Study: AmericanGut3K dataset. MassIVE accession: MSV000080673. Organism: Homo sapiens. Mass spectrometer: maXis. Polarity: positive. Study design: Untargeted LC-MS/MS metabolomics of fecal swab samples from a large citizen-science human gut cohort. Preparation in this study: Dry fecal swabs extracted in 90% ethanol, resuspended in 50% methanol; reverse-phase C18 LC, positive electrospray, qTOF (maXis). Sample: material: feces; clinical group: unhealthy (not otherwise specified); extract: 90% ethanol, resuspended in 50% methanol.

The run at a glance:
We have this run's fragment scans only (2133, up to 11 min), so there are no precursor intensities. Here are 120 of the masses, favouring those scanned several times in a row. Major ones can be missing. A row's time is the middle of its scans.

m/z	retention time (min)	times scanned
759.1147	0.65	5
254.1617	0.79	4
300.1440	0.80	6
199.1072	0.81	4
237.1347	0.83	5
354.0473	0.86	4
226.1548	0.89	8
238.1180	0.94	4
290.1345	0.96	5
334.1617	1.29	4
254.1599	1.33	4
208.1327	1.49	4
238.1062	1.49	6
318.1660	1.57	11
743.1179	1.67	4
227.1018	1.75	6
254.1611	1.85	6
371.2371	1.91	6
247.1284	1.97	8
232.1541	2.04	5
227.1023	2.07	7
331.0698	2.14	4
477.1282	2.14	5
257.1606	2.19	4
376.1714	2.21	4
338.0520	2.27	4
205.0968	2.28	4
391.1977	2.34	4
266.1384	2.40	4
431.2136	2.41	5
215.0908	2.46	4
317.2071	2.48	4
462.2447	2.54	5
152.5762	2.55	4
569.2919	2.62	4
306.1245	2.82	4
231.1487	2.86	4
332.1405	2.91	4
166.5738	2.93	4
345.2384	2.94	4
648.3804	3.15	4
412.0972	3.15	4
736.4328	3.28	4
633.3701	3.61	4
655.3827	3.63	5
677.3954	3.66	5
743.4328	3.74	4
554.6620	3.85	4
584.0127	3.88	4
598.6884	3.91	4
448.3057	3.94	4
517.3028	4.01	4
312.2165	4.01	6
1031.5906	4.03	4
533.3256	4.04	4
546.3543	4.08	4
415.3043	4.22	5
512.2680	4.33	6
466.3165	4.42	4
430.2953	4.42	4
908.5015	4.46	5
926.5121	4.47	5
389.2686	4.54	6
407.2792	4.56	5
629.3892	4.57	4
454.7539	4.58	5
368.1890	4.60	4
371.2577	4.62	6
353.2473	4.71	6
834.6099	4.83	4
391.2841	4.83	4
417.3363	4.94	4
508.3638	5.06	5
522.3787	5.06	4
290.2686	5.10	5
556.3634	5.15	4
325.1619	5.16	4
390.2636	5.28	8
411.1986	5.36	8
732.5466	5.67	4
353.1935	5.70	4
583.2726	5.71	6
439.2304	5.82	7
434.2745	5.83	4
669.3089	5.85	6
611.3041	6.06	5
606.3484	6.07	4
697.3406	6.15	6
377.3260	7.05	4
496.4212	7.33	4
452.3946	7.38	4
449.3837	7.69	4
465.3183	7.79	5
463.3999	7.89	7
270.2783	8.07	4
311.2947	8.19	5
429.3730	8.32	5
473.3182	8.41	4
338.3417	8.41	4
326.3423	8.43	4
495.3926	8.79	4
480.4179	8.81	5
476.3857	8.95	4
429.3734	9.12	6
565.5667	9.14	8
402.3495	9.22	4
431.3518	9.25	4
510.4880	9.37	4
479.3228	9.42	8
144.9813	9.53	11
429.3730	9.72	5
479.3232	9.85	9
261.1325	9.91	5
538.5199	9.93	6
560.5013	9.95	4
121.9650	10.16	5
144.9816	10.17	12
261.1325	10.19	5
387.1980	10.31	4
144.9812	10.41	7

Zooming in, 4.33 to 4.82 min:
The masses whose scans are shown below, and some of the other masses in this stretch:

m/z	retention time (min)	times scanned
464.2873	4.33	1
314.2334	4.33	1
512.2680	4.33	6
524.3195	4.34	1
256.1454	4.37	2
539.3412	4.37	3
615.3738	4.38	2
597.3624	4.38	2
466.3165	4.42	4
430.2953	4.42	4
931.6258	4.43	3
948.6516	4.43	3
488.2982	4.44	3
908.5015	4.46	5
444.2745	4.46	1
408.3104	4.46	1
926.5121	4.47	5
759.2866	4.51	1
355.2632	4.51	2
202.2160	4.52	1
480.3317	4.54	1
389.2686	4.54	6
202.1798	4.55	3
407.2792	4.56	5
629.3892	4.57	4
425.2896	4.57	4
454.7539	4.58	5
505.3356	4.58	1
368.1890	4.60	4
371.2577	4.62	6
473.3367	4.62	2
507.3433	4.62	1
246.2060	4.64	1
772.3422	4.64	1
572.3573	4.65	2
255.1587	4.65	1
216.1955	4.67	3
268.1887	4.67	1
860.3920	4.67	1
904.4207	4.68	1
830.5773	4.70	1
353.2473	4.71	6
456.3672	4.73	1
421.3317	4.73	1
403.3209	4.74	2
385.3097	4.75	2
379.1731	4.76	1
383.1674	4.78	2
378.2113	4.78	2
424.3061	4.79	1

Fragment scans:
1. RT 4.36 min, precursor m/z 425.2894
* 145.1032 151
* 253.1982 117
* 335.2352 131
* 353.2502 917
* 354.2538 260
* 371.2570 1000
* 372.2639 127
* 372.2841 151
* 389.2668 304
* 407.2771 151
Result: Ion C24H41O6+, likely [M+H]+ of C24H40O6; structure open. Likely class: Steroids and steroid derivatives.
Annotated peaks:
  335.2352: C24H31O+
  371.2570: C24H35O3+ loss of 3 H2O
  372.2639: C24H36O3+•
  389.2668: C24H37O4+ loss of 2 H2O
  407.2771: C24H39O5+ loss of H2O
Chance of each structure for C24H40O6 [M+H]+:
  CC(CCC(=O)O)C1CCC2C3C(O)CC4CCC(O)C(O)C4(C)C3CC(O)C12C: 0.05
  CC(CCC(=O)O)C1CCC2C3C(O)CC4(O)CC(O)CCC4(C)C3CC(O)C12C: 0.03
  CC(CCC(=O)O)C1CCC2C3C(O)CC4C(O)CC(O)CC4(C)C3CC(O)C12C: 0.03
  not listed: 0.89

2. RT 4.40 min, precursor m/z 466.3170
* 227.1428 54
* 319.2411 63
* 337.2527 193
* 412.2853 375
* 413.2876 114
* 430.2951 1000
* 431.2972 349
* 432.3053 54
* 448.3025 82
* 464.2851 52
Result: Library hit: glycocholic acid; C26H43NO6; [M+H]+; CC(CCC(=O)NCC(=O)O)C1CCC2C3C(O)CC4CC(O)CCC4(C)C3CC(O)C12C. Could also be glycohyocholic acid (CC(CCC(=O)NCC(=O)O)C1CCC2C3C(O)C(O)C4CC(O)CCC4(C)C3CCC12C).
Annotated peaks:
  227.1428: C16H19O+
  319.2411: C24H31+
  337.2527: C24H33O+
  412.2853: C26H38NO3+ loss of 3 H2O
  430.2951: C26H40NO4+ loss of 2 H2O
  448.3025: C26H42NO5+ loss of H2O

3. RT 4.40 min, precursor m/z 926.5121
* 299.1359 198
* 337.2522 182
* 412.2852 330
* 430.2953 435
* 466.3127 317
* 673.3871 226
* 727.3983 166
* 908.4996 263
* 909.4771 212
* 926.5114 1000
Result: Ion C47H76NO17+, likely [M+H]+ of C47H75NO17; structure open.
Annotated peaks:
  299.1359: C14H21NO6+•
  337.2522: C24H33O+
  412.2852: C26H38NO3+
  430.2953: C26H40NO4+
  727.3983: C33H61NO16+•
  908.4996: C47H74NO16+ loss of H2O
  909.4771: C47H73O17+ loss of NH3
  926.5114: C47H76NO17+ (precursor)
Chance of each structure for C47H75NO17 [M+H]+:
  Nystatin, CC1C=CC=CCCC=CC=CC=CC=CC(OC2OC(C)C(O)C(N)C2O)CC2OC(O)(CC(O)C(O)CCC(O)CC(O)CC(O)CC(=O)OC(C)C(C)C1O)CC(O)C2C(=O)O: 0.26
  CC1C=CC=CCCC=CC=CC=CC=CC(OC2OC(C)C(O)C(N)C2O)CC(O)C(C(=O)O)C(O)CC(=O)CC(O)C(O)CCC(O)CC(O)CC(O)CC(=O)OC(C)C(C)C1O: 0.13
  CC1C=CC=CCCC=CC=CC=CC=CCC(OC2OC(C)C(O)C(N)C2O)C2OC(O)(CC(O)C(O)CCC(O)CC(O)CC(O)CC(=O)OC(C)C(C)C1O)CC(O)C2C(=O)O: 0.10
  Amphotericin A, CC1C=CC=CCCC=CC=CC=CC=CC(OC2OC(C)C(O)C(N)C2O)CC2OC(O)(CC(O)CC(O)C(O)CCC(O)CC(O)CC(=O)OC(C)C(C)C1O)CC(O)C2C(=O)O: 0.09
  CC(O)C(C)C1OC(=O)CC(O)CC(O)CC(O)CCC(O)C(O)CC2(O)CC(O)C(C(=O)O)C(CC(OC3OC(C)C(O)C(N)C3O)C=CC=CC=CC=CCCC=CC=CC1C)O2: 0.06
  not listed: 0.36

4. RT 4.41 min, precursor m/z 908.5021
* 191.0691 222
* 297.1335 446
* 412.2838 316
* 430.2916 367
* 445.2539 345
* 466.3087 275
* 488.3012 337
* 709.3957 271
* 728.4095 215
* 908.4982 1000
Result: Nystatin, CC1C=CC=CCCC=CC=CC=CC=CC(OC2OC(C)C(O)C(N)C2O)CC2OC(O)(CC(O)C(O)CCC(O)CC(O)CC(O)CC(=O)OC(C)C(C)C1O)CC(O)C2C(=O)O or a close isomer (C47H75NO17, [M+H-H2O]+).
Annotated peaks:
  191.0691: C11H11O3+
  297.1335: C15H21O6+
  412.2838: C26H38NO3+
  445.2539: C33H33O+
  466.3087: C33H40NO+
  488.3012: C28H42NO6+
  709.3957: C34H61O15+ loss of C13H13NO
  728.4095: C41H60O11+•
  908.4982: C47H74NO16+ (precursor)
Chance of each structure:
  Nystatin, CC1C=CC=CCCC=CC=CC=CC=CC(OC2OC(C)C(O)C(N)C2O)CC2OC(O)(CC(O)C(O)CCC(O)CC(O)CC(O)CC(=O)OC(C)C(C)C1O)CC(O)C2C(=O)O as [M+H-H2O]+: 0.46
  CC1C=CC=CC=CC=CC=CC=CC=CC(OC2OC(C)C(O)C(N)C2O)CC2OC(O)(CC(O)CC(O)C(O)CCC(O)CC(O)CC(=O)OC(C)C(C)C1)CC(O)C2C(=O)O as [M+H]+: 0.12
  CC1C=CC=CC=CC=CC=CC=CC=CC(OC2OC(C)C(O)C(N)C2O)CC2OC(O)(CCC2C(=O)O)CC(O)CC(O)C(O)CCC(O)CC(O)CC(=O)OC(C)C(C)C1O as [M+H]+: 0.09
  CC1C=CC=CC=CC=CC=CC=CC=CC(OC2OC(C)C(O)C(N)C2O)CC2OC(O)(CC(O)CC(O)CCCC(O)CC(O)CC(=O)OC(C)C(C)C1O)CC(O)C2C(=O)O as [M+H]+: 0.05
  CC1C=CC=CC=CC=CC=CC=CC=CC(OC2OC(C)C(O)C(N)C2O)CC2OC(CC(O)CC(O)C(O)CCC(O)CC(O)CC(=O)OC(C)C(C)C1O)CC(O)C2C(=O)O as [M+H]+: 0.04
  not listed: 0.24

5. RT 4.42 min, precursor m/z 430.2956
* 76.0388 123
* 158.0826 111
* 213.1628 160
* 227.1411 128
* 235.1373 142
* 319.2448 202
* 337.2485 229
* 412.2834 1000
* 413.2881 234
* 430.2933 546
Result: Comes out with scan 2, and together they fit one molecule, C26H43NO6, as [M+H]+ there and [M+H-2H2O]+ here. The ion is then C26H40NO4+.
Annotated peaks:
  76.0388: C2H6NO2+
  213.1628: C16H21+
  412.2834: C26H38NO3+ loss of H2O
  430.2933: C26H40NO4+ (precursor)

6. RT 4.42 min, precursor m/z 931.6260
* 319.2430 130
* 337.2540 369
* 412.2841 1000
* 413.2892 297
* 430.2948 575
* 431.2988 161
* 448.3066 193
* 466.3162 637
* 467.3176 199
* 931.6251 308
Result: Comes out with scan 2, and together they fit one molecule, C26H43NO6, as [M+H]+ there and [2M+H]+ here. So this ion is probably C52H87N2O12+.
Annotated peaks:
  319.2430: C24H31+
  412.2841: C26H38NO3+
  430.2948: C26H40NO4+
  448.3066: C26H42NO5+
  466.3162: C26H44NO6+
  931.6251: C52H87N2O12+ (precursor)

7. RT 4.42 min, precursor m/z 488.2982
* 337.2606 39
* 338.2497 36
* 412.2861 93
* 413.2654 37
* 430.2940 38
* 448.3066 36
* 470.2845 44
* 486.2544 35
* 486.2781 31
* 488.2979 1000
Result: Comes out with scan 2, and together they fit one molecule, C26H43NO6, as [M+H]+ there and [M+Na]+ here. That would make the ion C26H43NNaO6+.

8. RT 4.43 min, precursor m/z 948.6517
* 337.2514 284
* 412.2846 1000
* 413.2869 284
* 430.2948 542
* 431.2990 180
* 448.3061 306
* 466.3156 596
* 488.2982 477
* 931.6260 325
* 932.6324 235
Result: Comes out with scan 2, and the two masses fit one molecule, C26H43NO6, as [M+H]+ there and [2M+NH4]+ here. [2M+NH4]+ of C26H43NO6; best candidate, uncertain: glycocholic acid, CC(CCC(=O)NCC(=O)O)C1CCC2C3C(O)CC4CC(O)CCC4(C)C3CC(O)C12C. Likely class: Steroids and steroid derivatives. Another ion of the same compound would help confirm this.
Annotated peaks:
  337.2514: C24H33O+
  412.2846: C26H38NO3+
  430.2948: C26H40NO4+
  448.3061: C26H42NO5+
  466.3156: C26H44NO6+
  931.6260: C52H87N2O12+ loss of NH3
  932.6324: C52H88N2O12+•

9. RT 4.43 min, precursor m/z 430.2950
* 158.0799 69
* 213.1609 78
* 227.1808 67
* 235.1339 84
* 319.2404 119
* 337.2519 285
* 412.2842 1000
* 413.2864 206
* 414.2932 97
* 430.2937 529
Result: Elutes with scan 2, and together they fit one molecule, C26H43NO6, as [M+H]+ there and [M+H-2H2O]+ here. That would make the ion C26H40NO4+.
Annotated peaks:
  158.0799: C7H12NO3+
  319.2404: C24H31+
  337.2519: C24H33O+ loss of C2H7NO3
  412.2842: C26H38NO3+ loss of H2O
  430.2937: C26H40NO4+ (precursor)

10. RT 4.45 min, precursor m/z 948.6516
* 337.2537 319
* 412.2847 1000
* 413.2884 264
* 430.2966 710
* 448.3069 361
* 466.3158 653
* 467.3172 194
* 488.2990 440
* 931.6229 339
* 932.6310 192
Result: Elutes with scan 2, and the two masses fit one molecule, C26H43NO6, as [M+H]+ there and [2M+NH4]+ here. [2M+NH4]+ of C26H43NO6; probably glycocholic acid, CC(CCC(=O)NCC(=O)O)C1CCC2C3C(O)CC4CC(O)CCC4(C)C3CC(O)C12C or a near isomer. Another ion of the same compound would help confirm this.
Annotated peaks:
  337.2537: C24H33O+
  412.2847: C26H38NO3+
  466.3158: C26H44NO6+
  488.2990: C28H42NO6+
  931.6229: C52H87N2O12+ loss of NH3
  932.6310: C52H88N2O12+•

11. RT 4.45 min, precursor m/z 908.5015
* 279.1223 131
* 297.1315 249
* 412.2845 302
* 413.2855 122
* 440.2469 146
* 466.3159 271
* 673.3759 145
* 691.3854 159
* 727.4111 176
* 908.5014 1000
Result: Ion formula C47H74NO16+; adduct and structure open.
Annotated peaks:
  279.1223: C15H19O5+
  297.1315: C15H21O6+
  412.2845: C26H38NO3+
  440.2469: C19H38NO10+
  466.3159: C26H44NO6+
  673.3759: C34H57O13+
  691.3854: C34H59O14+
  727.4111: C34H63O16+ loss of C13H11N
  908.5014: C47H74NO16+ (precursor)

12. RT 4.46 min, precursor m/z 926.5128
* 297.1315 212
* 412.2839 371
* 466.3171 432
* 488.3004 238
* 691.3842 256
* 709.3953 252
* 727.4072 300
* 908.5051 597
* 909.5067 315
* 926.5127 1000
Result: Ion formula C47H76NO17+; adduct and structure open.
Annotated peaks:
  297.1315: C15H21O6+
  412.2839: C26H38NO3+
  466.3171: C26H44NO6+
  488.3004: C28H42NO6+
  691.3842: C34H59O14+
  709.3953: C34H61O15+
  727.4072: C34H63O16+ loss of C13H13NO
  909.5067: C47H75NO16+•
  926.5127: C47H76NO17+ (precursor)

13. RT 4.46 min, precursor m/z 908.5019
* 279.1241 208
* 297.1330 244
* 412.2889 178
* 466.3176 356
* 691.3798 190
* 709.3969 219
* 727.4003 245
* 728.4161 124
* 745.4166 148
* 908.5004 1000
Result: Ion formula C47H74NO16+; adduct and structure open.
Annotated peaks:
  279.1241: C18H17NO2+•
  297.1330: C15H21O6+
  412.2889: C19H42NO8+
  466.3176: C26H44NO6+
  709.3969: C34H61O15+ loss of C13H13NO
  727.4003: C41H59O11+ loss of C6H15NO5
  908.5004: C47H74NO16+ (precursor)

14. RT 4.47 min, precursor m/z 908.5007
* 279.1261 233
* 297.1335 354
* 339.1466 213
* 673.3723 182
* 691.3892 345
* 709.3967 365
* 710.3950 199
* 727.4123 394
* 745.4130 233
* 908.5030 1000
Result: Ion formula C47H74NO16+; adduct and structure open.
Annotated peaks:
  279.1261: C18H17NO2+•
  297.1335: C15H21O6+
  339.1466: C20H21NO4+•
  691.3892: C34H59O14+
  709.3967: C34H61O15+ loss of C13H13NO
  710.3950: C33H60NO15+ loss of C14H14O
  745.4130: C41H61O12+ loss of C6H13NO4
  908.5030: C47H74NO16+ (precursor)
Chance of each structure:
  Nystatin, CC1C=CC=CCCC=CC=CC=CC=CC(OC2OC(C)C(O)C(N)C2O)CC2OC(O)(CC(O)C(O)CCC(O)CC(O)CC(O)CC(=O)OC(C)C(C)C1O)CC(O)C2C(=O)O as [M+H-H2O]+: 0.09
  CC1C=CC=CC=CC=CC=CC=CC=CC(OC2OC(C)C(O)C(N)C2O)CC2OC(O)(CC(O)CC(O)C(O)CCC(O)CC(O)CC(=O)OC(C)C(C)C1)CC(O)C2C(=O)O as [M+H]+: 0.05
  CC1C=CC=CC=CC=CC=CC=CC=CC(OC2OC(C)C(O)C(N)C2O)CC2OC(O)(CCC2C(=O)O)CC(O)CC(O)C(O)CCC(O)CC(O)CC(=O)OC(C)C(C)C1O as [M+H]+: 0.04
  CC1C=CC=CC=CC=CC=CC=CC=CC(OC2OC(C)C(O)C(N)C2O)CC2OC(O)(CC(O)CCCC(O)CC(O)CC(O)CC(=O)OC(C)C(C)C1O)CC(O)C2C(=O)O as [M+H]+: 0.03
  not listed: 0.79

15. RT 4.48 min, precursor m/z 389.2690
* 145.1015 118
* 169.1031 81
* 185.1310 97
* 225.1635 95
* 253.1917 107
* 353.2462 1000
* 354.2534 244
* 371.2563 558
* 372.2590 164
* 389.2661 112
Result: Appears at about the same time as scan 1, and together they fit one molecule, C24H40O6, as [M+H]+ there and [M+H-2H2O]+ here. The ion is then C24H37O4+.
Annotated peaks:
  145.1015: C11H13+
  185.1310: C14H17+
  225.1635: C17H21+ loss of C7H16O4
  353.2462: C24H33O2+ loss of 2 H2O
  354.2534: C24H34O2+•
  371.2563: C24H35O3+ loss of H2O
  389.2661: C24H37O4+ (precursor)

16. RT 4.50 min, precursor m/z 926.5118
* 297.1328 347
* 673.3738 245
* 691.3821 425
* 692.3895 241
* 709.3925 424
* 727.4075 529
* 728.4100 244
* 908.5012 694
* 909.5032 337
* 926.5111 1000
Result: Tentative: Nystatin (C47H75NO17, [M+H]+), CC1C=CC=CCCC=CC=CC=CC=CC(OC2OC(C)C(O)C(N)C2O)CC2OC(O)(CC(O)C(O)CCC(O)CC(O)CC(O)CC(=O)OC(C)C(C)C1O)CC(O)C2C(=O)O, or a close isomer.
Annotated peaks:
  297.1328: C15H21O6+
  673.3738: C34H57O13+
  727.4075: C34H63O16+ loss of C13H13NO
  908.5012: C47H74NO16+ loss of H2O
  926.5111: C47H76NO17+ (precursor)

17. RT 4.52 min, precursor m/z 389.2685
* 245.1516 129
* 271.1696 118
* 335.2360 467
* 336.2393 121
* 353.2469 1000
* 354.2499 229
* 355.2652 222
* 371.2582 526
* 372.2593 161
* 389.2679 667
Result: Appears at about the same time as scan 1, and the two masses fit one molecule, C24H40O6, as [M+H]+ there and [M+H-2H2O]+ here. That would make the ion C24H37O4+.
Annotated peaks:
  271.1696: C18H23O2+ loss of C6H14O2
  335.2360: C24H31O+ loss of 3 H2O
  353.2469: C24H33O2+ loss of 2 H2O
  371.2582: C24H35O3+ loss of H2O
  389.2679: C24H37O4+ (precursor)

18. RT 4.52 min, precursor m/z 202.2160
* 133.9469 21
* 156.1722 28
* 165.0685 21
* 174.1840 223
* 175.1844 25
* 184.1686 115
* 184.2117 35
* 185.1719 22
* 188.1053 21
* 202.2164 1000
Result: Best ion formula, uncertain: C12H28NO+. A better scan would help confirm this.
Annotated peaks:
  174.1840: C10H24NO+ loss of C2H4
  202.2164: C12H28NO+ (precursor)

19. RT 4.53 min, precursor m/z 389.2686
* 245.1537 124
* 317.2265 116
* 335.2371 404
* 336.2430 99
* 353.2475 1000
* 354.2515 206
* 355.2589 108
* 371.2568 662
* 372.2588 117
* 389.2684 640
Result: Elutes with scan 1, and together they fit one molecule, C24H40O6, as [M+H]+ there and [M+H-2H2O]+ here. So this ion is probably C24H37O4+.
Annotated peaks:
  245.1537: C16H21O2+ loss of C8H16O2
  317.2265: C24H29+
  335.2371: C24H31O+ loss of 3 H2O
  353.2475: C24H33O2+ loss of 2 H2O
  371.2568: C24H35O3+ loss of H2O
  389.2684: C24H37O4+ (precursor)

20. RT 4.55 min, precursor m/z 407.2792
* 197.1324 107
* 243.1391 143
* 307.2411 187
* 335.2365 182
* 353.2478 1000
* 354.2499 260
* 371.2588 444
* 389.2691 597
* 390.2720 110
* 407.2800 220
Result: Elutes with scan 1, and together they fit one molecule, C24H40O6, as [M+H]+ there and [M+H-H2O]+ here. Without that clue: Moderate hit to 3-alpha-7-beta-12-keto, CC(CCC(=O)O)C1CCC2C3C(O)CC4CC(O)CCC4(C)C3CC(=O)C12C; C24H38O5 as [M+H]+. The formula is firmer than the structure.
Annotated peaks:
  197.1324: C15H17+
  307.2411: C23H31+
  335.2365: C24H31O+
  353.2478: C24H33O2+ loss of 3 H2O
  371.2588: C24H35O3+ loss of 2 H2O
  389.2691: C24H37O4+ loss of H2O
  407.2800: C24H39O5+ (precursor)

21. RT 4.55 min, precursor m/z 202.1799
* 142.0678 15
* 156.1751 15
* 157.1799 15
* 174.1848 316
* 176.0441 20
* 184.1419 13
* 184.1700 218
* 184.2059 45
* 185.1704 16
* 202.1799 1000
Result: Ion C11H24NO2+, likely [M+H]+ of C11H23NO2; structure open.
Annotated peaks:
  156.1751: C10H22N+ loss of CH2O2
  174.1848: C10H24NO+ loss of CO
  184.1700: C11H22NO+ loss of H2O
  202.1799: C11H24NO2+ (precursor)
Chance of each structure for C11H23NO2 [M+H]+:
  CCCCCCCCN(C=O)CCO (in silico): 0.18
  not listed: 0.82

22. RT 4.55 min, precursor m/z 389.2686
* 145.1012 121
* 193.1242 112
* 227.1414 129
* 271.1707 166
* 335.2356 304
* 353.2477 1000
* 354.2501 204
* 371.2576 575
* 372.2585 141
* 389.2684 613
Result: Appears at about the same time as scan 20, and the two masses fit one molecule, C24H38O5, as [M+H]+ there and [M+H-H2O]+ here. The ion is then C24H37O4+.
Annotated peaks:
  145.1012: C11H13+
  227.1414: C16H19O+ loss of C8H18O3
  335.2356: C24H31O+ loss of 3 H2O
  353.2477: C24H33O2+ loss of 2 H2O
  371.2576: C24H35O3+ loss of H2O
  389.2684: C24H37O4+ (precursor)

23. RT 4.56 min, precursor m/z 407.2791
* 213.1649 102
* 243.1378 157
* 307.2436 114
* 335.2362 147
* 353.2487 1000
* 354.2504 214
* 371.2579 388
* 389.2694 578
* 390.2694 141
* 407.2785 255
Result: This mass peaks at the same time as that of scan 1, and together they fit one molecule, C24H40O6, as [M+H]+ there and [M+H-H2O]+ here. From this scan alone: Level 3: C24H38O5 | [M+H]+ | 3-alpha-7-beta-12-keto or isomer | CC(CCC(=O)O)C1CCC2C3C(O)CC4CC(O)CCC4(C)C3CC(=O)C12C.
Annotated peaks:
  335.2362: C24H31O+
  353.2487: C24H33O2+ loss of 3 H2O
  371.2579: C24H35O3+ loss of 2 H2O
  389.2694: C24H37O4+ loss of H2O
  407.2785: C24H39O5+ (precursor)

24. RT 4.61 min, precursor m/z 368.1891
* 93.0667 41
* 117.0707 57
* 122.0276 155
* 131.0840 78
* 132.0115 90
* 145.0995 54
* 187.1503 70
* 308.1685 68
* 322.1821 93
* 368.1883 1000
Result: Best ion formula, uncertain: C19H30NO4S+.
Annotated peaks:
  122.0276: C3H8NO2S+
  132.0115: C4H6NO2S+
  187.1503: C11H23S+ loss of C8H7NO4
  308.1685: C17H26NO2S+ loss of C2H4O2
  322.1821: C18H28NO2S+ loss of CH2O2
  368.1883: C19H30NO4S+ (precursor)

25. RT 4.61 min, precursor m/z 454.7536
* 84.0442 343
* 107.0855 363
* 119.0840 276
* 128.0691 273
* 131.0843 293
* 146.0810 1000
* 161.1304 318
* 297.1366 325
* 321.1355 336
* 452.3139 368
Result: Low-mass fragments fit 146.0810 C6H12NO3+, 131.0843 C10H11+, 107.0855 C8H11+, 84.0442 C4H6NO+. Formula: undetermined. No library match.

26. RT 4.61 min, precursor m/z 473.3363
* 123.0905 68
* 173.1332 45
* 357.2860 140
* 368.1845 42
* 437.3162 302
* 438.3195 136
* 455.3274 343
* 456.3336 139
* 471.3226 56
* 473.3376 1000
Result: Best ion formula, uncertain: C28H45N2O4+.
Annotated peaks:
  123.0905: C7H11N2+
  437.3162: C28H41N2O2+ loss of 2 H2O
  455.3274: C28H43N2O3+ loss of H2O
  473.3376: C28H45N2O4+ (precursor)

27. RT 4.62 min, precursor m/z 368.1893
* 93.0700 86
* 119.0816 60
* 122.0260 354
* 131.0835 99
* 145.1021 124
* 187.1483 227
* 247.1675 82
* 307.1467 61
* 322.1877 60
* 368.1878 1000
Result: Best ion formula, uncertain: C19H30NO4S+.
Annotated peaks:
  93.0700: C7H9+
  122.0260: C3H8NO2S+
  187.1483: C14H19+ loss of C5H11NO4S
  247.1675: C16H23O2+ loss of C3H7NO2S
  368.1878: C19H30NO4S+ (precursor)

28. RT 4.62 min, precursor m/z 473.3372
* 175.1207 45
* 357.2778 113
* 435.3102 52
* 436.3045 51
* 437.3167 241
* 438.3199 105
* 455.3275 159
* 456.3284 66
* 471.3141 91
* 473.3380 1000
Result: Best ion formula, uncertain: C28H45N2O4+.

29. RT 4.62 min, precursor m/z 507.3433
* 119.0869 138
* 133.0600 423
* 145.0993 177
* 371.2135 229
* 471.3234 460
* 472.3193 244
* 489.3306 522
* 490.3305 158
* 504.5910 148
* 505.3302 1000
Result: Best ion formula, uncertain: C28H47N2O6+. A better scan would help confirm this.

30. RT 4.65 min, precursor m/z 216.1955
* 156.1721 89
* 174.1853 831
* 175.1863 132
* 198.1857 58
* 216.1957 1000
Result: Ion C12H26NO2+, likely [M+H]+ of C12H25NO2; structure open. A better scan would help confirm this.
Annotated peaks:
  174.1853: C10H24NO+ loss of C2H2O
  198.1857: C12H24NO+ loss of H2O
  216.1957: C12H26NO2+ (precursor)
Chance of each structure for C12H25NO2 [M+H]+:
  CC(=O)NCCCCCCCCCCO (in silico): 0.13
  CCCCCCCCN(CCO)C(C)=O (in silico): 0.04
  not listed: 0.83

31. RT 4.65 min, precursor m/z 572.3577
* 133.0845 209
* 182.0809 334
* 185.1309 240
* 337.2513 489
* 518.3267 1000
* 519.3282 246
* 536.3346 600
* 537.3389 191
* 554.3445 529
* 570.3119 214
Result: Ion formula C33H50NO7+; adduct and structure open. Likely class: Steroids and steroid derivatives.
Annotated peaks:
  182.0809: C9H12NO3+
  337.2513: C24H33O+
  518.3267: C33H44NO4+ loss of 3 H2O
  536.3346: C33H46NO5+ loss of 2 H2O
  554.3445: C33H48NO6+ loss of H2O
Chance of each structure for C33H49NO7 [M+H]+:
  Tyr-CA, CC(CCC(=O)NC(Cc1ccc(O)cc1)C(=O)O)C1CCC2C3C(O)CC4CC(O)CCC4(C)C3CC(O)C12C: 0.23
  not listed: 0.77

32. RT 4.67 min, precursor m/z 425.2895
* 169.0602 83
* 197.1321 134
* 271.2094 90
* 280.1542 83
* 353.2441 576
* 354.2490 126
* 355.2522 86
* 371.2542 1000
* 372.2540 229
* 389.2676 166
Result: Ion formula C24H41O6+; adduct and structure open.

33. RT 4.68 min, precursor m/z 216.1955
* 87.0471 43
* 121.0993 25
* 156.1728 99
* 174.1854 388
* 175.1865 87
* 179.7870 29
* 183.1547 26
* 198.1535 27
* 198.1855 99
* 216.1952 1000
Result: Ion C12H26NO2+, likely [M+H]+ of C12H25NO2; structure open. A better scan would help confirm this.
Annotated peaks:
  174.1854: C10H24NO+ loss of C2H2O
  198.1855: C12H24NO+ loss of H2O
  216.1952: C12H26NO2+ (precursor)
Chance of each structure for C12H25NO2 [M+H]+:
  CC(=O)NCCCCCCCCCCO (in silico): 0.13
  CCCCCCCCN(CCO)C(C)=O (in silico): 0.04
  not listed: 0.83

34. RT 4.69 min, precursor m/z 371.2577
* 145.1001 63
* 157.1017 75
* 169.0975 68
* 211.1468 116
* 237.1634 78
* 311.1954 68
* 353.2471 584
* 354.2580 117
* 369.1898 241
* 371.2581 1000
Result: Comes out with scan 20, and together they fit one molecule, C24H38O5, as [M+H]+ there and [M+H-2H2O]+ here. The ion is then C24H35O3+.
Annotated peaks:
  145.1001: C11H13+
  157.1017: C12H13+
  211.1468: C16H19+ loss of C8H16O3
  237.1634: C18H21+ loss of C6H14O3
  353.2471: C24H33O2+ loss of H2O
  371.2581: C24H35O3+ (precursor)

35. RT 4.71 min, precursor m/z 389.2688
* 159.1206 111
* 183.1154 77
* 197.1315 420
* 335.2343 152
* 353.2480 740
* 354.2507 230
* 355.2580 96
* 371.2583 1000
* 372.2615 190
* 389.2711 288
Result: Comes out with scan 20, and together they fit one molecule, C24H38O5, as [M+H]+ there and [M+H-H2O]+ here. That would make the ion C24H37O4+.
Annotated peaks:
  183.1154: C14H15+
  197.1315: C15H17+ loss of C9H20O4
  335.2343: C24H31O+ loss of 3 H2O
  353.2480: C24H33O2+ loss of 2 H2O
  371.2583: C24H35O3+ loss of H2O
  389.2711: C24H37O4+ (precursor)
Chance of each structure:
  3beta-Hydroxy-11-oxo-5beta-chol-8-en-24-oic Acid, CC(CCC(=O)O)C1CCC2C3=C(C(=O)CC21C)C1(C)CCC(O)CC1CC3 as [M+H]+: 0.04
  3,12-Diketocholanic acid, CC(CCC(=O)O)C1CCC2C3CCC4CC(=O)CCC4(C)C3CC(=O)C12C as [M+H]+: 0.04
  3beta,7alpha,12alpha-Trihydroxychol-5-en-24-oic Acid, CC(CCC(=O)O)C1CCC2C3C(O)C=C4CC(O)CCC4(C)C3CC(O)C12C as [M+H-H2O]+: 0.03
  not listed: 0.89

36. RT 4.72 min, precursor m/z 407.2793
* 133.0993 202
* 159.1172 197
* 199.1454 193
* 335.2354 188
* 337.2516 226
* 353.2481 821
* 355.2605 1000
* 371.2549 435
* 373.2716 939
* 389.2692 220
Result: This mass peaks at the same time as that of scan 1, and together they fit one molecule, C24H40O6, as [M+H]+ there and [M+H-H2O]+ here. That would make the ion C24H39O5+.

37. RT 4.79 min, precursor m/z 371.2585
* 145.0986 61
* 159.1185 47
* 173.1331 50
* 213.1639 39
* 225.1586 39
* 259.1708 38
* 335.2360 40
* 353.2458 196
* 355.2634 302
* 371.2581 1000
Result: This mass peaks at the same time as that of scan 20, and together they fit one molecule, C24H38O5, as [M+H]+ there and [M+H-2H2O]+ here. That would make the ion C24H35O3+.

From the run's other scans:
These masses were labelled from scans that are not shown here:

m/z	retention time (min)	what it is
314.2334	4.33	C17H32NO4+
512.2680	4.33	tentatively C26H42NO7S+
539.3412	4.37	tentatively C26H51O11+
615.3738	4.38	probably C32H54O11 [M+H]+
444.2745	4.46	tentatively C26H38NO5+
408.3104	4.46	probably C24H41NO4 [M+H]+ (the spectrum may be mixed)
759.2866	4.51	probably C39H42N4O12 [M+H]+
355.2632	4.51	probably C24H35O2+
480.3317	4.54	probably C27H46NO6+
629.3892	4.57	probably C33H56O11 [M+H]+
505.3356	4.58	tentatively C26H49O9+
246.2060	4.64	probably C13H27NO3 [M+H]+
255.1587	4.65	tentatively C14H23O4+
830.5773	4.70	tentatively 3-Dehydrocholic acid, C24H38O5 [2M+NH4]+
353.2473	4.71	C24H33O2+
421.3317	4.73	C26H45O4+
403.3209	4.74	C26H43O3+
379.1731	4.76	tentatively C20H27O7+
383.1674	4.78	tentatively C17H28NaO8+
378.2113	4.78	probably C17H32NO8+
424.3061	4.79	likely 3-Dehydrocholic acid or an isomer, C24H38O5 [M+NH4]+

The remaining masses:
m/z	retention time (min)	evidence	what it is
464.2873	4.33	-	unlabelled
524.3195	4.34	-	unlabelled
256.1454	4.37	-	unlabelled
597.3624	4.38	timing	probably [M+H-H2O]+ of the molecule that gives 615.3738 (C32H54O11)
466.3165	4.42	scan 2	putatively glycocholic acid or an isomer, C26H43NO6 [M+H]+
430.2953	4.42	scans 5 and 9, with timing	probably [M+H-2H2O]+ of the molecule that gives 466.3165 (putatively glycocholic acid or an isomer)
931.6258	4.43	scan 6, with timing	probably [2M+H]+ of the molecule that gives 466.3165 (putatively glycocholic acid or an isomer)
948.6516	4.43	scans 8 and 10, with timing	probably [2M+NH4]+ of the molecule that gives 466.3165 (putatively glycocholic acid or an isomer)
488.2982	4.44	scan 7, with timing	probably [M+Na]+ of the molecule that gives 466.3165 (putatively glycocholic acid or an isomer)
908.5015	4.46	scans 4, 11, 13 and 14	Nystatin or an isomer, C47H75NO17 [M+H-H2O]+
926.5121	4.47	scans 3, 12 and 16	tentatively Nystatin or an isomer, C47H75NO17 [M+H]+
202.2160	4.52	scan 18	tentatively C12H28NO+
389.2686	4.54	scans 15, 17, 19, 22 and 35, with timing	probably [M+H-H2O]+ of the molecule that gives 407.2792 (tentatively 3-alpha-7-beta-12-keto or an isomer)
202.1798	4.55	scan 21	probably C11H23NO2 [M+H]+
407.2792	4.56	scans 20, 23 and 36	tentatively 3-alpha-7-beta-12-keto or an isomer, C24H38O5 [M+H]+
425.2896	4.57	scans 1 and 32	probably C24H40O6 [M+H]+
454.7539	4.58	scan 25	unlabelled
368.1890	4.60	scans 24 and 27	tentatively C19H30NO4S+
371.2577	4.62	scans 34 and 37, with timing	probably [M+H-2H2O]+ of the molecule that gives 407.2792 (tentatively 3-alpha-7-beta-12-keto or an isomer)
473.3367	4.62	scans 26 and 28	tentatively C28H45N2O4+
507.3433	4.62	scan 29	tentatively C28H47N2O6+
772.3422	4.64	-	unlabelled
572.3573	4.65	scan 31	C33H50NO7+
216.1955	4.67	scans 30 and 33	probably C12H25NO2 [M+H]+
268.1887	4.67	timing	probably [M+Na]+ of the molecule that gives 246.2060 (C13H27NO3)
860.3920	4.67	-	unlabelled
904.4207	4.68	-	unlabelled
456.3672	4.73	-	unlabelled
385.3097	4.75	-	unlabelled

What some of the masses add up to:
- At 4.38 min, 2 masses probably come from one molecule, C32H54O11: 615.3738 [M+H]+ and 597.3624 [M+H-H2O]+.
- At 4.42 min, 5 masses probably come from one molecule, putatively glycocholic acid or an isomer (C26H43NO6): 466.3165 [M+H]+, 488.2982 [M+Na]+, 430.2953 [M+H-2H2O]+, 931.6258 [2M+H]+ and 948.6516 [2M+NH4]+.
- At 4.56 min, 3 masses probably come from one molecule, tentatively 3-alpha-7-beta-12-keto or an isomer (C24H38O5): 407.2792 [M+H]+, 389.2686 [M+H-H2O]+ and 371.2577 [M+H-2H2O]+.
- At 4.64 min, 2 masses probably come from one molecule, C13H27NO3: 246.2060 [M+H]+ and 268.1887 [M+Na]+.